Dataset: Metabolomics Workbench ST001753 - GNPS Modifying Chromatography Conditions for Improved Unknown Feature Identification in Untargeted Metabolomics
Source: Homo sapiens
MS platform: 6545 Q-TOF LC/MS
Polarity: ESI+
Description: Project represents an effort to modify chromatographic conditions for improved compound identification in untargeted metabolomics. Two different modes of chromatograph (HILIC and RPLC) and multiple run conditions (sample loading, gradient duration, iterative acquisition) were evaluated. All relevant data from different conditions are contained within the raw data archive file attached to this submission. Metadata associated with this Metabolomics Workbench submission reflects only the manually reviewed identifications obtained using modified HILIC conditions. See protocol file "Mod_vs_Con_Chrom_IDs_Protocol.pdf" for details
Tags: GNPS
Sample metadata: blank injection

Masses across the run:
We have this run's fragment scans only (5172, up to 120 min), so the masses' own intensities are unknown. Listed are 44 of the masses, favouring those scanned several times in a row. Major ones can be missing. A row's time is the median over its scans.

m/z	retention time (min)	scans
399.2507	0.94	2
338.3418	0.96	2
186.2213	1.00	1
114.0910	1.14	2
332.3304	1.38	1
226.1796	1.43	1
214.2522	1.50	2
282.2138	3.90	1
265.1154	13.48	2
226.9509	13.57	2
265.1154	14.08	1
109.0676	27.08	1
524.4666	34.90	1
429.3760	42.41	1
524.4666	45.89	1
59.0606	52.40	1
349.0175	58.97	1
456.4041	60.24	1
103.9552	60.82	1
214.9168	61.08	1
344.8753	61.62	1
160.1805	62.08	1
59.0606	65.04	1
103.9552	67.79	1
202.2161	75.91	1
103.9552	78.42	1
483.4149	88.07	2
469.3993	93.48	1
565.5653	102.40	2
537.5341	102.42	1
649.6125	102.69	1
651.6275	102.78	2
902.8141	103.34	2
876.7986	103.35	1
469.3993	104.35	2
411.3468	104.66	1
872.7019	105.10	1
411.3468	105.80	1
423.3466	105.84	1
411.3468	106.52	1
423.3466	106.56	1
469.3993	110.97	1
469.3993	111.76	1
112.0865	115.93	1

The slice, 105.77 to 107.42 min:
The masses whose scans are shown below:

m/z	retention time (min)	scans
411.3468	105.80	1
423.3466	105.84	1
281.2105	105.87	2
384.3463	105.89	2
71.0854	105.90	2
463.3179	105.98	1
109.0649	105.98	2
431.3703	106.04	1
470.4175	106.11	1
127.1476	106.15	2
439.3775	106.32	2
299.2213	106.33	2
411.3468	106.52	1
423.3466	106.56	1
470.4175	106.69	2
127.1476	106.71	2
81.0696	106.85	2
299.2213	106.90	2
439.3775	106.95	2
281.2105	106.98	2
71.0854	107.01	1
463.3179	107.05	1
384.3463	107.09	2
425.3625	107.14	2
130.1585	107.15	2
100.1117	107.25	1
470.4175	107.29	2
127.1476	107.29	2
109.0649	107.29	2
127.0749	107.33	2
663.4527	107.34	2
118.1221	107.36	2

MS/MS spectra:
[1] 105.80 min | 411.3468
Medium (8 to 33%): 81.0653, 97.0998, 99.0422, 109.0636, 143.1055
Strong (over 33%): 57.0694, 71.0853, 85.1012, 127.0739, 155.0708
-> Likely formula C25H46O4 ([M+H]+, ion C25H47O4+). (p = 0.96).
Annotated peaks:
  57.0694: C4H9+
  71.0853: C5H11+
  85.1012: C6H13+
  155.0708: C8H11O3+
Ranked candidates for C25H46O4 [M+H]+:
  CC(C)CCCCCCOC(=O)C1CCCCC1C(=O)OCCCCCC(C)C 10%
  none of these 90%

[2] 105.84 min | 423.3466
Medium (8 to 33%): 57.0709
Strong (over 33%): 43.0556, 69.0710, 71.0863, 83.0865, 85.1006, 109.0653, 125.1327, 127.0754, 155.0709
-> Likely formula C26H46O4 ([M+H]+, ion C26H47O4+). (p = 0.97).
Annotated peaks:
  57.0709: C4H9+
  69.0710: C5H9+
  71.0863: C5H11+
  83.0865: C6H11+
  85.1006: C6H13+
  109.0653: C7H9O+
  125.1327: C9H17+
  127.0754: C7H11O2+
  155.0709: C8H11O3+

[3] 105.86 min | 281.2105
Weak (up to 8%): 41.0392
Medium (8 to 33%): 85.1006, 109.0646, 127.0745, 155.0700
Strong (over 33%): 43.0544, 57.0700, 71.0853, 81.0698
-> Ion formula C17H29O3+; adduct and structure open. (p = 0.99).
Annotated peaks:
  41.0392: C3H5+
  43.0544: C3H7+
  57.0700: C4H9+
  71.0853: C5H11+
  81.0698: C6H9+
  85.1006: C6H13+
  109.0646: C7H9O+
  127.0745: C7H11O2+
  155.0700: C8H11O3+

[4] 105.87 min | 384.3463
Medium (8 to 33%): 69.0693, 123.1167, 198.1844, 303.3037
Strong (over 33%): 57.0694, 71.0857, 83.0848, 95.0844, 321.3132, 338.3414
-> Likely formula C23H45NO3 ([M+H]+, ion C23H46NO3+). (p = 0.95).
Annotated peaks:
  57.0694: C4H9+
  69.0693: C5H9+
  71.0857: C5H11+
  83.0848: C6H11+
  123.1167: C9H15+
  198.1844: C12H24NO+
  303.3037: C22H39+
  321.3132: C22H41O+
  338.3414: C22H44NO+

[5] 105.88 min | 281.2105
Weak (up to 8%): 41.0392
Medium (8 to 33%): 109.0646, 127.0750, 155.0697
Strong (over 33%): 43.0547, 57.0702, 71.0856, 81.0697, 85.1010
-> Ion formula C17H29O3+; adduct and structure open. (p = 0.99).
Annotated peaks:
  41.0392: C3H5+
  43.0547: C3H7+
  57.0702: C4H9+
  71.0856: C5H11+
  81.0697: C6H9+
  85.1010: C6H13+
  109.0646: C7H9O+
  127.0750: C7H11O2+
  155.0697: C8H11O3+

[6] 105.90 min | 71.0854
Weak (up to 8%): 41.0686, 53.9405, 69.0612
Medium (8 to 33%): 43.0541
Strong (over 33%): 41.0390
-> Ion formula C5H11+; adduct and structure open. (p = 1.00).
Annotated peaks:
  41.0390: C3H5+
  43.0541: C3H7+

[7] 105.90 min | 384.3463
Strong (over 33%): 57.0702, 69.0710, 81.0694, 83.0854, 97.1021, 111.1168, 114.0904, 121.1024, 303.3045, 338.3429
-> Likely formula C23H45NO3 ([M+H]+, ion C23H46NO3+). (p = 0.96).
Annotated peaks:
  57.0702: C4H9+
  69.0710: C5H9+
  81.0694: C6H9+
  83.0854: C6H11+
  97.1021: C7H13+
  111.1168: C8H15+
  114.0904: C6H12NO+
  121.1024: C9H13+
  303.3045: C22H39+
  338.3429: C22H44NO+

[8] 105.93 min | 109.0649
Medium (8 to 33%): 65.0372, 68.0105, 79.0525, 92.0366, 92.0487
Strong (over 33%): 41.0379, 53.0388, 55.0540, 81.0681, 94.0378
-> Best ion formula, uncertain: C7H9O+. This ion alone may not settle the call.

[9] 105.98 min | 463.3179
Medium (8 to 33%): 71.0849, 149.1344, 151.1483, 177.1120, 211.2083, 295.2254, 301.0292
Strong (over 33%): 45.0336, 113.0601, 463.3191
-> Likely DINCH, CC(C)CCCCCCOC(=O)C1CCCCC1C(=O)OCCCCCCC(C)C (C26H48O4, [M+K]+). (p = 0.70). Likely class: Fatty Acyls. This ion alone may not settle the call.
Annotated peaks:
  45.0336: C2H5O+
  71.0849: C5H11+
  113.0601: C6H9O2+
  151.1483: C11H19+
  295.2254: C18H31O3+
  463.3191: precursor

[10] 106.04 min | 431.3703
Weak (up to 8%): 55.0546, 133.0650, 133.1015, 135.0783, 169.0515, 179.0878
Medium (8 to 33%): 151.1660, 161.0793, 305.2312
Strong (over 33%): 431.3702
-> Low-mass fragments fit 133.1015 C10H13+, 55.0546 C4H7+. No confident formula. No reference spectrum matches.

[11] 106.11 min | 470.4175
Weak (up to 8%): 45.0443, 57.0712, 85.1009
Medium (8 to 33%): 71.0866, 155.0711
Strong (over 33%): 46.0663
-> Low-mass fragments fit 155.0711 C8H11O3+, 85.1009 C6H13+, 71.0866 C5H11+. No confident formula. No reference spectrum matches.

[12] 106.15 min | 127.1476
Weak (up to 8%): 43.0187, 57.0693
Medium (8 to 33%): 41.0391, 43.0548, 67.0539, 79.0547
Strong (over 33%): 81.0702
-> Ion formula C9H19+; adduct and structure open. Some main peaks are unassigned, so the spectrum may be mixed.

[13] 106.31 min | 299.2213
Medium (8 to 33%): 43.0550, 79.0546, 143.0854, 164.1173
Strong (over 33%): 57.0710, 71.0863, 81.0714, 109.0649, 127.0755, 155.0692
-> Likely formula C17H30O4 ([M+H]+, ion C17H31O4+). (p = 0.99).
Annotated peaks:
  43.0550: C3H7+
  57.0710: C4H9+
  71.0863: C5H11+
  79.0546: C6H7+
  109.0649: C7H9O+
  127.0755: C7H11O2+
  143.0854: C11H11+
Ranked candidates for C17H30O4 [M+H]+:
  2-(7-methyloctoxycarbonyl)cyclohexane-1-carboxylic acid, CC(C)CCCCCCOC(=O)C1CCCCC1C(=O)O (in silico) 7%
  Mono-isononyl-cyclohexane-1,2-dicarboxylate, CCCCC(C)CCCOC(=O)C1CCCCC1C(=O)O 5%
  none of these 88%

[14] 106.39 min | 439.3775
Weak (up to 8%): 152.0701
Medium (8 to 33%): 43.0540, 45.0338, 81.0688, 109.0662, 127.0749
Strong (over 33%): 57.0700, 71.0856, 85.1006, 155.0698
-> Likely formula C27H50O4 ([M+H]+, ion C27H51O4+). (p = 0.98). Likely class: Fatty Acyls.
Annotated peaks:
  43.0540: C3H7+
  45.0338: C2H5O+
  57.0700: C4H9+
  71.0856: C5H11+
  81.0688: C6H9+
  85.1006: C6H13+
  127.0749: C7H11O2+
  155.0698: C8H11O3+
Ranked candidates for C27H50O4 [M+H]+:
  CC(C)CCCCCCCOC(=O)C1CCCCC1C(=O)OCCCCCCC(C)C (in silico) 10%
  CC(C)CCCCCCCCOC(=O)C1CCCCC1C(=O)OCCCCCC(C)C 8%
  CC(C)CCCCCCCCCOC(=O)C1CCCCC1C(=O)OCCCCC(C)C 7%
  CC(C)CCCCCCCCCCOC(=O)C1CCCCC1C(=O)OCCCC(C)C 5%
  CCCCCCCOC(=O)C1CCCCC1C(=O)OCCCCCCCCCC(C)C 3%
  none of these 67%

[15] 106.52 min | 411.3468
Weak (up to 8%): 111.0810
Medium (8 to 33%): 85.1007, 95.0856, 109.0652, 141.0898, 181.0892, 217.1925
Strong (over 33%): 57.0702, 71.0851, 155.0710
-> Likely formula C25H46O4 ([M+H]+, ion C25H47O4+). (p = 0.96). Likely class: Fatty Acyls.
Annotated peaks:
  57.0702: C4H9+
  71.0851: C5H11+
  85.1007: C6H13+
  95.0856: C7H11+
  109.0652: C7H9O+
  111.0810: C7H11O+
  155.0710: C8H11O3+
Ranked candidates for C25H46O4 [M+H]+:
  CC(C)CCCCCCOC(=O)C1CCCCC1C(=O)OCCCCCC(C)C 10%
  none of these 90%

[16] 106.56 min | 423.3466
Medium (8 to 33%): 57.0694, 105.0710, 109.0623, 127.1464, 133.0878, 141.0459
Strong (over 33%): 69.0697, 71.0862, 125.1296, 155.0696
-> Likely formula C26H46O4 ([M+H]+, ion C26H47O4+). (p = 0.79).
Annotated peaks:
  57.0694: C4H9+
  69.0697: C5H9+
  71.0862: C5H11+
  105.0710: C8H9+
  155.0696: C8H11O3+

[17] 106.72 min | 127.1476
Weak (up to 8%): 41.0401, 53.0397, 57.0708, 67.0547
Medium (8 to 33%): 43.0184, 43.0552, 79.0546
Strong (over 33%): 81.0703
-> Ion formula C9H19+; adduct and structure open. Some main peaks are unassigned, so the spectrum may be mixed.

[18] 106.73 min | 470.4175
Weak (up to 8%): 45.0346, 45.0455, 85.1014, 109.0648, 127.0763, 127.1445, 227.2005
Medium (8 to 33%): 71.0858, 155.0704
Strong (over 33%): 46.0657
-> Candidate ion formulas, none certain: C28H56NO4+, score 0.57. Under C28H56NO4+: peaks explained: 155.0704 C8H11O3+, 109.0648 C7H9O+, 85.1014 C6H13+, 71.0858 C5H11+, 46.0657 C2H8N+. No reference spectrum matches.

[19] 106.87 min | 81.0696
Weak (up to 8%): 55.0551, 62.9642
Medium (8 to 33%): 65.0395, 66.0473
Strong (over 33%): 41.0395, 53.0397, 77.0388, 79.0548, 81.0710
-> Best ion formula, uncertain: C6H9+. Possibly formed in the source. (p = 0.73).
Annotated peaks:
  41.0395: C3H5+
  53.0397: C4H5+
  55.0551: C4H7+
  65.0395: C5H5+
  81.0710: precursor

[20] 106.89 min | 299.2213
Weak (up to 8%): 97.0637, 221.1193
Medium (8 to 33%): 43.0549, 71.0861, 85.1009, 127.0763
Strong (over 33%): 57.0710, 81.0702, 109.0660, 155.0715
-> Likely formula C17H30O4 ([M+H]+, ion C17H31O4+). (p = 0.99).
Annotated peaks:
  43.0549: C3H7+
  57.0710: C4H9+
  71.0861: C5H11+
  81.0702: C6H9+
  85.1009: C6H13+
  109.0660: C7H9O+
  127.0763: C7H11O2+
Ranked candidates for C17H30O4 [M+H]+:
  2-(7-methyloctoxycarbonyl)cyclohexane-1-carboxylic acid, CC(C)CCCCCCOC(=O)C1CCCCC1C(=O)O (in silico) 7%
  Mono-isononyl-cyclohexane-1,2-dicarboxylate, CCCCC(C)CCCOC(=O)C1CCCCC1C(=O)O 5%
  none of these 88%

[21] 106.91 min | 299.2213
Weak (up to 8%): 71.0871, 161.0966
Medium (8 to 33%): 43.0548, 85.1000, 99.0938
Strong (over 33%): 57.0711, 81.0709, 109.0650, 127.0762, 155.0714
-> Likely formula C17H30O4 ([M+H]+, ion C17H31O4+). (p = 0.99).
Annotated peaks:
  43.0548: C3H7+
  81.0709: C6H9+
  109.0650: C7H9O+
  127.0762: C7H11O2+
  155.0714: C8H11O3+
Ranked candidates for C17H30O4 [M+H]+:
  2-(7-methyloctoxycarbonyl)cyclohexane-1-carboxylic acid, CC(C)CCCCCCOC(=O)C1CCCCC1C(=O)O (in silico) 7%
  Mono-isononyl-cyclohexane-1,2-dicarboxylate, CCCCC(C)CCCOC(=O)C1CCCCC1C(=O)O 5%
  none of these 88%

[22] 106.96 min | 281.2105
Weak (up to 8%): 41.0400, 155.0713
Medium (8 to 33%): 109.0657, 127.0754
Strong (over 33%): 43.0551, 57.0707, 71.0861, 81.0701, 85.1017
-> Ion formula C17H29O3+; adduct and structure open. (p = 0.99).
Annotated peaks:
  43.0551: C3H7+
  57.0707: C4H9+
  71.0861: C5H11+
  81.0701: C6H9+
  85.1017: C6H13+
  109.0657: C7H9O+
  127.0754: C7H11O2+
  155.0713: C8H11O3+

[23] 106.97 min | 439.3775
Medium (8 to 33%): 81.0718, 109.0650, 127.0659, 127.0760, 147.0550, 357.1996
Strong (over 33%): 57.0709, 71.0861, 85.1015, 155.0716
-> Likely formula C27H50O4 ([M+H]+, ion C27H51O4+). (p = 0.97). Likely class: Fatty Acyls.
Annotated peaks:
  57.0709: C4H9+
  71.0861: C5H11+
  85.1015: C6H13+
  109.0650: C7H9O+
  127.0760: C7H11O2+
Ranked candidates for C27H50O4 [M+H]+:
  CC(C)CCCCCCCOC(=O)C1CCCCC1C(=O)OCCCCCCC(C)C (in silico) 10%
  CC(C)CCCCCCCCOC(=O)C1CCCCC1C(=O)OCCCCCC(C)C 8%
  CC(C)CCCCCCCCCOC(=O)C1CCCCC1C(=O)OCCCCC(C)C 7%
  CC(C)CCCCCCCCCCOC(=O)C1CCCCC1C(=O)OCCCC(C)C 5%
  CCCCCCCOC(=O)C1CCCCC1C(=O)OCCCCCCCCCC(C)C 3%
  none of these 67%

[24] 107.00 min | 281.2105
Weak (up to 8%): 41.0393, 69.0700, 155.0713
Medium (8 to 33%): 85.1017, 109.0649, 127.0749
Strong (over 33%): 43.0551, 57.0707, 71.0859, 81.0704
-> Ion formula C17H29O3+; adduct and structure open. (p = 0.99).
Annotated peaks:
  43.0551: C3H7+
  57.0707: C4H9+
  71.0859: C5H11+
  81.0704: C6H9+
  85.1017: C6H13+
  109.0649: C7H9O+
  127.0749: C7H11O2+
  155.0713: C8H11O3+

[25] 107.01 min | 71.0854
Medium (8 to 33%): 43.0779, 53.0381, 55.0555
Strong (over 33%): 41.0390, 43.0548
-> Best ion formula, uncertain: C5H11+. Possibly formed in the source. (p = 0.81).
Annotated peaks:
  41.0390: C3H5+
  43.0548: C3H7+

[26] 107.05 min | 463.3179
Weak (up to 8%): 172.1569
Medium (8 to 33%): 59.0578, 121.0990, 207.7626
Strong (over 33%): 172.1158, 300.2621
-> Ion formula C26H48KO4+; adduct and structure open. This ion alone may not settle the call.

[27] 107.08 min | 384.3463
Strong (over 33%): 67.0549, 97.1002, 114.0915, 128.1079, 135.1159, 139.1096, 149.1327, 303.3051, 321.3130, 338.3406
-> Likely formula C23H45NO3 ([M+H]+, ion C23H46NO3+). (p = 0.95). Likely class: Fatty Acyls.
Annotated peaks:
  67.0549: C5H7+
  97.1002: C7H13+
  114.0915: C6H12NO+
  128.1079: C7H14NO+
  135.1159: C10H15+
  149.1327: C11H17+
  303.3051: C22H39+
  338.3406: C22H44NO+
Ranked candidates for C23H45NO3 [M+H]+:
  23-amino-23-oxotricosanoic acid, NC(=O)CCCCCCCCCCCCCCCCCCCCCC(=O)O 36%
  none of these 64%

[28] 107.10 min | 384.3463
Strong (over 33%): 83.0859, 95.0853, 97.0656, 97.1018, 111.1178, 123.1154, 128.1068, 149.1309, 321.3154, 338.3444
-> Likely formula C23H45NO3 ([M+H]+, ion C23H46NO3+). (p = 0.97).
Annotated peaks:
  83.0859: C6H11+
  95.0853: C7H11+
  97.0656: C6H9O+
  97.1018: C7H13+
  111.1178: C8H15+
  128.1068: C7H14NO+
  321.3154: C22H41O+

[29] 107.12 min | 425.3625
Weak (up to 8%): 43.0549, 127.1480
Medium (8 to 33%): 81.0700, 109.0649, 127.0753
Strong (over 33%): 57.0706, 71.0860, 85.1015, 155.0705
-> Putatively DINCH (C26H48O4, [M+H]+): CC(C)CCCCCCOC(=O)C1CCCCC1C(=O)OCCCCCCC(C)C.
Annotated peaks:
  57.0706: C4H9+
  71.0860: C5H11+
  81.0700: C6H9+
  85.1015: C6H13+
  109.0649: C7H9O+
  127.0753: C7H11O2+
  127.1480: C9H19+
  155.0705: C8H11O3+

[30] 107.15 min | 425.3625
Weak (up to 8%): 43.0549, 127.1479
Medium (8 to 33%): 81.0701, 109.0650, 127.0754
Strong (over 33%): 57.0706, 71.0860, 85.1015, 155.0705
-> Putatively DINCH (C26H48O4, [M+H]+): CC(C)CCCCCCOC(=O)C1CCCCC1C(=O)OCCCCCCC(C)C Stereochemistry is not determined.
Annotated peaks:
  57.0706: C4H9+
  71.0860: C5H11+
  81.0701: C6H9+
  85.1015: C6H13+
  109.0650: C7H9O+
  127.0754: C7H11O2+
  127.1479: C9H19+
  155.0705: C8H11O3+

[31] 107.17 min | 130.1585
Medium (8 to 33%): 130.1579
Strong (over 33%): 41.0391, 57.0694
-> Ion formula C8H20N+; adduct and structure open. (p = 1.00). Likely class: Organonitrogen compounds.
Annotated peaks:
  41.0391: C3H5+
  57.0694: C4H9+
  130.1579: precursor

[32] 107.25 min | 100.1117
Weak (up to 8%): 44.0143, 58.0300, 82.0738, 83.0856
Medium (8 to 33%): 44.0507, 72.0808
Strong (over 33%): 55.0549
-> Likely formula C6H13N ([M+H]+, ion C6H14N+). (p = 0.89).
Annotated peaks:
  55.0549: C4H7+
  72.0808: C4H10N+
  83.0856: C6H11+

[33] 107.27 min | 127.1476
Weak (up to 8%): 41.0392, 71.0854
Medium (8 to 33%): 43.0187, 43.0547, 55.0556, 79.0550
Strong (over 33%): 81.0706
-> Ion formula C9H19+; adduct and structure open. Some main peaks are unassigned, so the spectrum may be mixed.

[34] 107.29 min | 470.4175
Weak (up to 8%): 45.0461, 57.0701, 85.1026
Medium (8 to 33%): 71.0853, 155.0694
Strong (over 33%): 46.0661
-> Candidate ion formulas, none certain: C28H56NO4+, score 0.50. Under C28H56NO4+: fragments: 155.0694 C8H11O3+, 71.0853 C5H11+, 57.0701 C4H9+, 46.0661 C2H8N+. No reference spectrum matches.

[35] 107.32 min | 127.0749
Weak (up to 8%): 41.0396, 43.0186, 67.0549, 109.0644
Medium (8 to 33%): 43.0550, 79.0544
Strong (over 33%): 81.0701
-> Ion formula C7H11O2+; adduct and structure open. (p = 1.00).
Annotated peaks:
  41.0396: C3H5+
  43.0186: C2H3O+
  43.0550: C3H7+
  67.0549: C5H7+
  79.0544: C6H7+
  81.0701: C6H9+

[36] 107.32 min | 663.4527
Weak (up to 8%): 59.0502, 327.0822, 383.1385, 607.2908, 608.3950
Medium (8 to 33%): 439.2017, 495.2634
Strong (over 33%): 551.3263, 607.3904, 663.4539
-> Formula C42H63O4P, ion [M+H]+. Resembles Tris(2,4-di-tert-butylphenyl)phosphate (CC(C)(C)c1ccc(OP(=O)(Oc2ccc(C(C)(C)C)cc2C(C)(C)C)Oc2ccc(C(C)(C)C)cc2C(C)(C)C)c(C(C)(C)C)c1) but not peak for peak; possibly an isomer. Belongs to Organic acids and derivatives > Organic phosphoric acids and derivatives.
Annotated peaks:
  383.1385: C22H24O4P+
  439.2017: C26H32O4P+
  495.2634: C30H40O4P+
  551.3263: C34H48O4P+
  607.3904: C38H56O4P+
  663.4539: precursor

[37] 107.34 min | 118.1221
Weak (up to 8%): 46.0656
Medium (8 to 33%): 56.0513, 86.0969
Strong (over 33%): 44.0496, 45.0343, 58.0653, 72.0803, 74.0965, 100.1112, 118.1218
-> [M+H]+ of N,N-Diethylethanolamine (C6H15NO); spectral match. CCN(CC)CCO. Compound class: Organic nitrogen compounds / Organonitrogen compounds.
Annotated peaks:
  44.0496: C2H6N+
  45.0343: C2H5O+
  46.0656: C2H8N+
  58.0653: C3H8N+
  72.0803: C4H10N+
  74.0965: C4H12N+
  100.1112: C6H14N+
  118.1218: precursor

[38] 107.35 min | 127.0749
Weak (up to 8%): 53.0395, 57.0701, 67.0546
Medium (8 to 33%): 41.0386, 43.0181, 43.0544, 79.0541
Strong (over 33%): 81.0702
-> Ion formula C7H11O2+; adduct and structure open. (p = 1.00).
Annotated peaks:
  41.0386: C3H5+
  43.0181: C2H3O+
  43.0544: C3H7+
  53.0395: C4H5+
  57.0701: C4H9+
  67.0546: C5H7+
  79.0541: C6H7+
  81.0702: C6H9+

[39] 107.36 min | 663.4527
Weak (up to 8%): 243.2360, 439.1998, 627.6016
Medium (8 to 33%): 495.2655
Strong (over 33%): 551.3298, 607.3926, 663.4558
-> Likely Tris(2,4-di-tert-butylphenyl)phosphate, CC(C)(C)c1ccc(OP(=O)(Oc2ccc(C(C)(C)C)cc2C(C)(C)C)Oc2ccc(C(C)(C)C)cc2C(C)(C)C)c(C(C)(C)C)c1 (C42H63O4P, [M+H]+). (p = 0.76). Likely class: Organic phosphoric acids and derivatives.
Annotated peaks:
  495.2655: C30H40O4P+
  551.3298: C34H48O4P+
  607.3926: C38H56O4P+
  663.4558: precursor
Ranked candidates for C42H63O4P [M+H]+:
  Tris(2,4-di-tert-butylphenyl)phosphate, CC(C)(C)c1ccc(OP(=O)(Oc2ccc(C(C)(C)C)cc2C(C)(C)C)Oc2ccc(C(C)(C)C)cc2C(C)(C)C)c(C(C)(C)C)c1 76%
  none of these 24%

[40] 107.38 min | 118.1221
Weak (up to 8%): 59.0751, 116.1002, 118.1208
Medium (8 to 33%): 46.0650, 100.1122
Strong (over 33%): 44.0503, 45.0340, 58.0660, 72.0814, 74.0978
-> Neutral formula C6H15NO ([M+H]+); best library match N,N-Diethylethanolamine, SMILES CCN(CC)CCO.
Annotated peaks:
  44.0503: C2H6N+
  45.0340: C2H5O+
  46.0650: C2H8N+
  58.0660: C3H8N+
  72.0814: C4H10N+
  100.1122: C6H14N+

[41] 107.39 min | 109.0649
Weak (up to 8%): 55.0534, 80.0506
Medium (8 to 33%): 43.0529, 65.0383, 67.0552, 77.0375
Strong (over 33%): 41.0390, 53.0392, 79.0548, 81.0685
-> Likely formula C7H8O ([M+H]+, ion C7H9O+). (p = 0.80).
Annotated peaks:
  41.0390: C3H5+
  53.0392: C4H5+
  55.0534: C4H7+
  65.0383: C5H5+
  67.0552: C5H7+
  79.0548: C6H7+

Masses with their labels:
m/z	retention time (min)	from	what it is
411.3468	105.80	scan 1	probably C25H46O4 [M+H]+
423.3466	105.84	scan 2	probably C26H46O4 [M+H]+
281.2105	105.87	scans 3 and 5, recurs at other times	C17H29O3+ (perhaps background, or a peak's tail)
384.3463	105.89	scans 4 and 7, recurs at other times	probably C23H45NO3 [M+H]+ (perhaps background, or a peak's tail)
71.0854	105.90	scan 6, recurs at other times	C5H11+ (perhaps background, or a peak's tail)
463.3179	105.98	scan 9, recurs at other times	likely DINCH, C26H48O4 [M+K]+, usually a lab contaminant (perhaps background, or a peak's tail)
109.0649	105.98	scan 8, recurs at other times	tentatively C7H9O+ (perhaps background, or a peak's tail)
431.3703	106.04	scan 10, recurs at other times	unknown (perhaps background, or a peak's tail)
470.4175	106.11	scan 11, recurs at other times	unknown (perhaps background, or a peak's tail)
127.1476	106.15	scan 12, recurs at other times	probably C9H19+ (the spectrum may be mixed) (perhaps background, or a peak's tail)
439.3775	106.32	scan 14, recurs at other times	probably C27H50O4 [M+H]+ (perhaps background, or a peak's tail)
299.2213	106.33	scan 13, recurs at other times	probably C17H30O4 [M+H]+ (perhaps background, or a peak's tail)
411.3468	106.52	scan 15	probably C25H46O4 [M+H]+
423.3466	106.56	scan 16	probably C26H46O4 [M+H]+
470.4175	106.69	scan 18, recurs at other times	unknown (perhaps background, or a peak's tail)
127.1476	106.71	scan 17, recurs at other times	probably C9H19+ (the spectrum may be mixed) (perhaps background, or a peak's tail)
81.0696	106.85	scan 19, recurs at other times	tentatively C6H9+ (perhaps background, or a peak's tail)
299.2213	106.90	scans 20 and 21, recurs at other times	probably C17H30O4 [M+H]+ (perhaps background, or a peak's tail)
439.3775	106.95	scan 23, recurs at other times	probably C27H50O4 [M+H]+ (perhaps background, or a peak's tail)
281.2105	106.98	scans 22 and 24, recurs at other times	C17H29O3+ (perhaps background, or a peak's tail)
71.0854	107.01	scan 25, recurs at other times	tentatively C5H11+ (perhaps background, or a peak's tail)
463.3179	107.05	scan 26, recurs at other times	probably C26H48KO4+ (perhaps background, or a peak's tail)
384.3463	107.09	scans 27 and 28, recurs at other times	probably C23H45NO3 [M+H]+ (perhaps background, or a peak's tail)
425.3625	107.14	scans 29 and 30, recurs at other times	putatively DINCH, C26H48O4 [M+H]+, usually a lab contaminant (perhaps background, or a peak's tail)
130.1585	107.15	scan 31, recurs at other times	C8H20N+ (perhaps background, or a peak's tail)
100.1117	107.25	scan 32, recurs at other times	probably C6H13N [M+H]+ (perhaps background, or a peak's tail)
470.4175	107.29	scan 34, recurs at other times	unknown (perhaps background, or a peak's tail)
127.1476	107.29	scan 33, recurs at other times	probably C9H19+ (the spectrum may be mixed) (perhaps background, or a peak's tail)
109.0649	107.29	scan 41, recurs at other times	probably C7H8O [M+H]+ (perhaps background, or a peak's tail)
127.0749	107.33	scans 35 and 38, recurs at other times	C7H11O2+ (perhaps background, or a peak's tail)
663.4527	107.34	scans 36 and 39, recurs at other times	likely Tris(2,4-di-tert-butylphenyl)phosphate, C42H63O4P [M+H]+, usually a lab contaminant (perhaps background, or a peak's tail)
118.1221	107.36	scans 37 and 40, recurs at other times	putatively N,N-Diethylethanolamine, C6H15NO [M+H]+, usually a lab contaminant (perhaps background, or a peak's tail)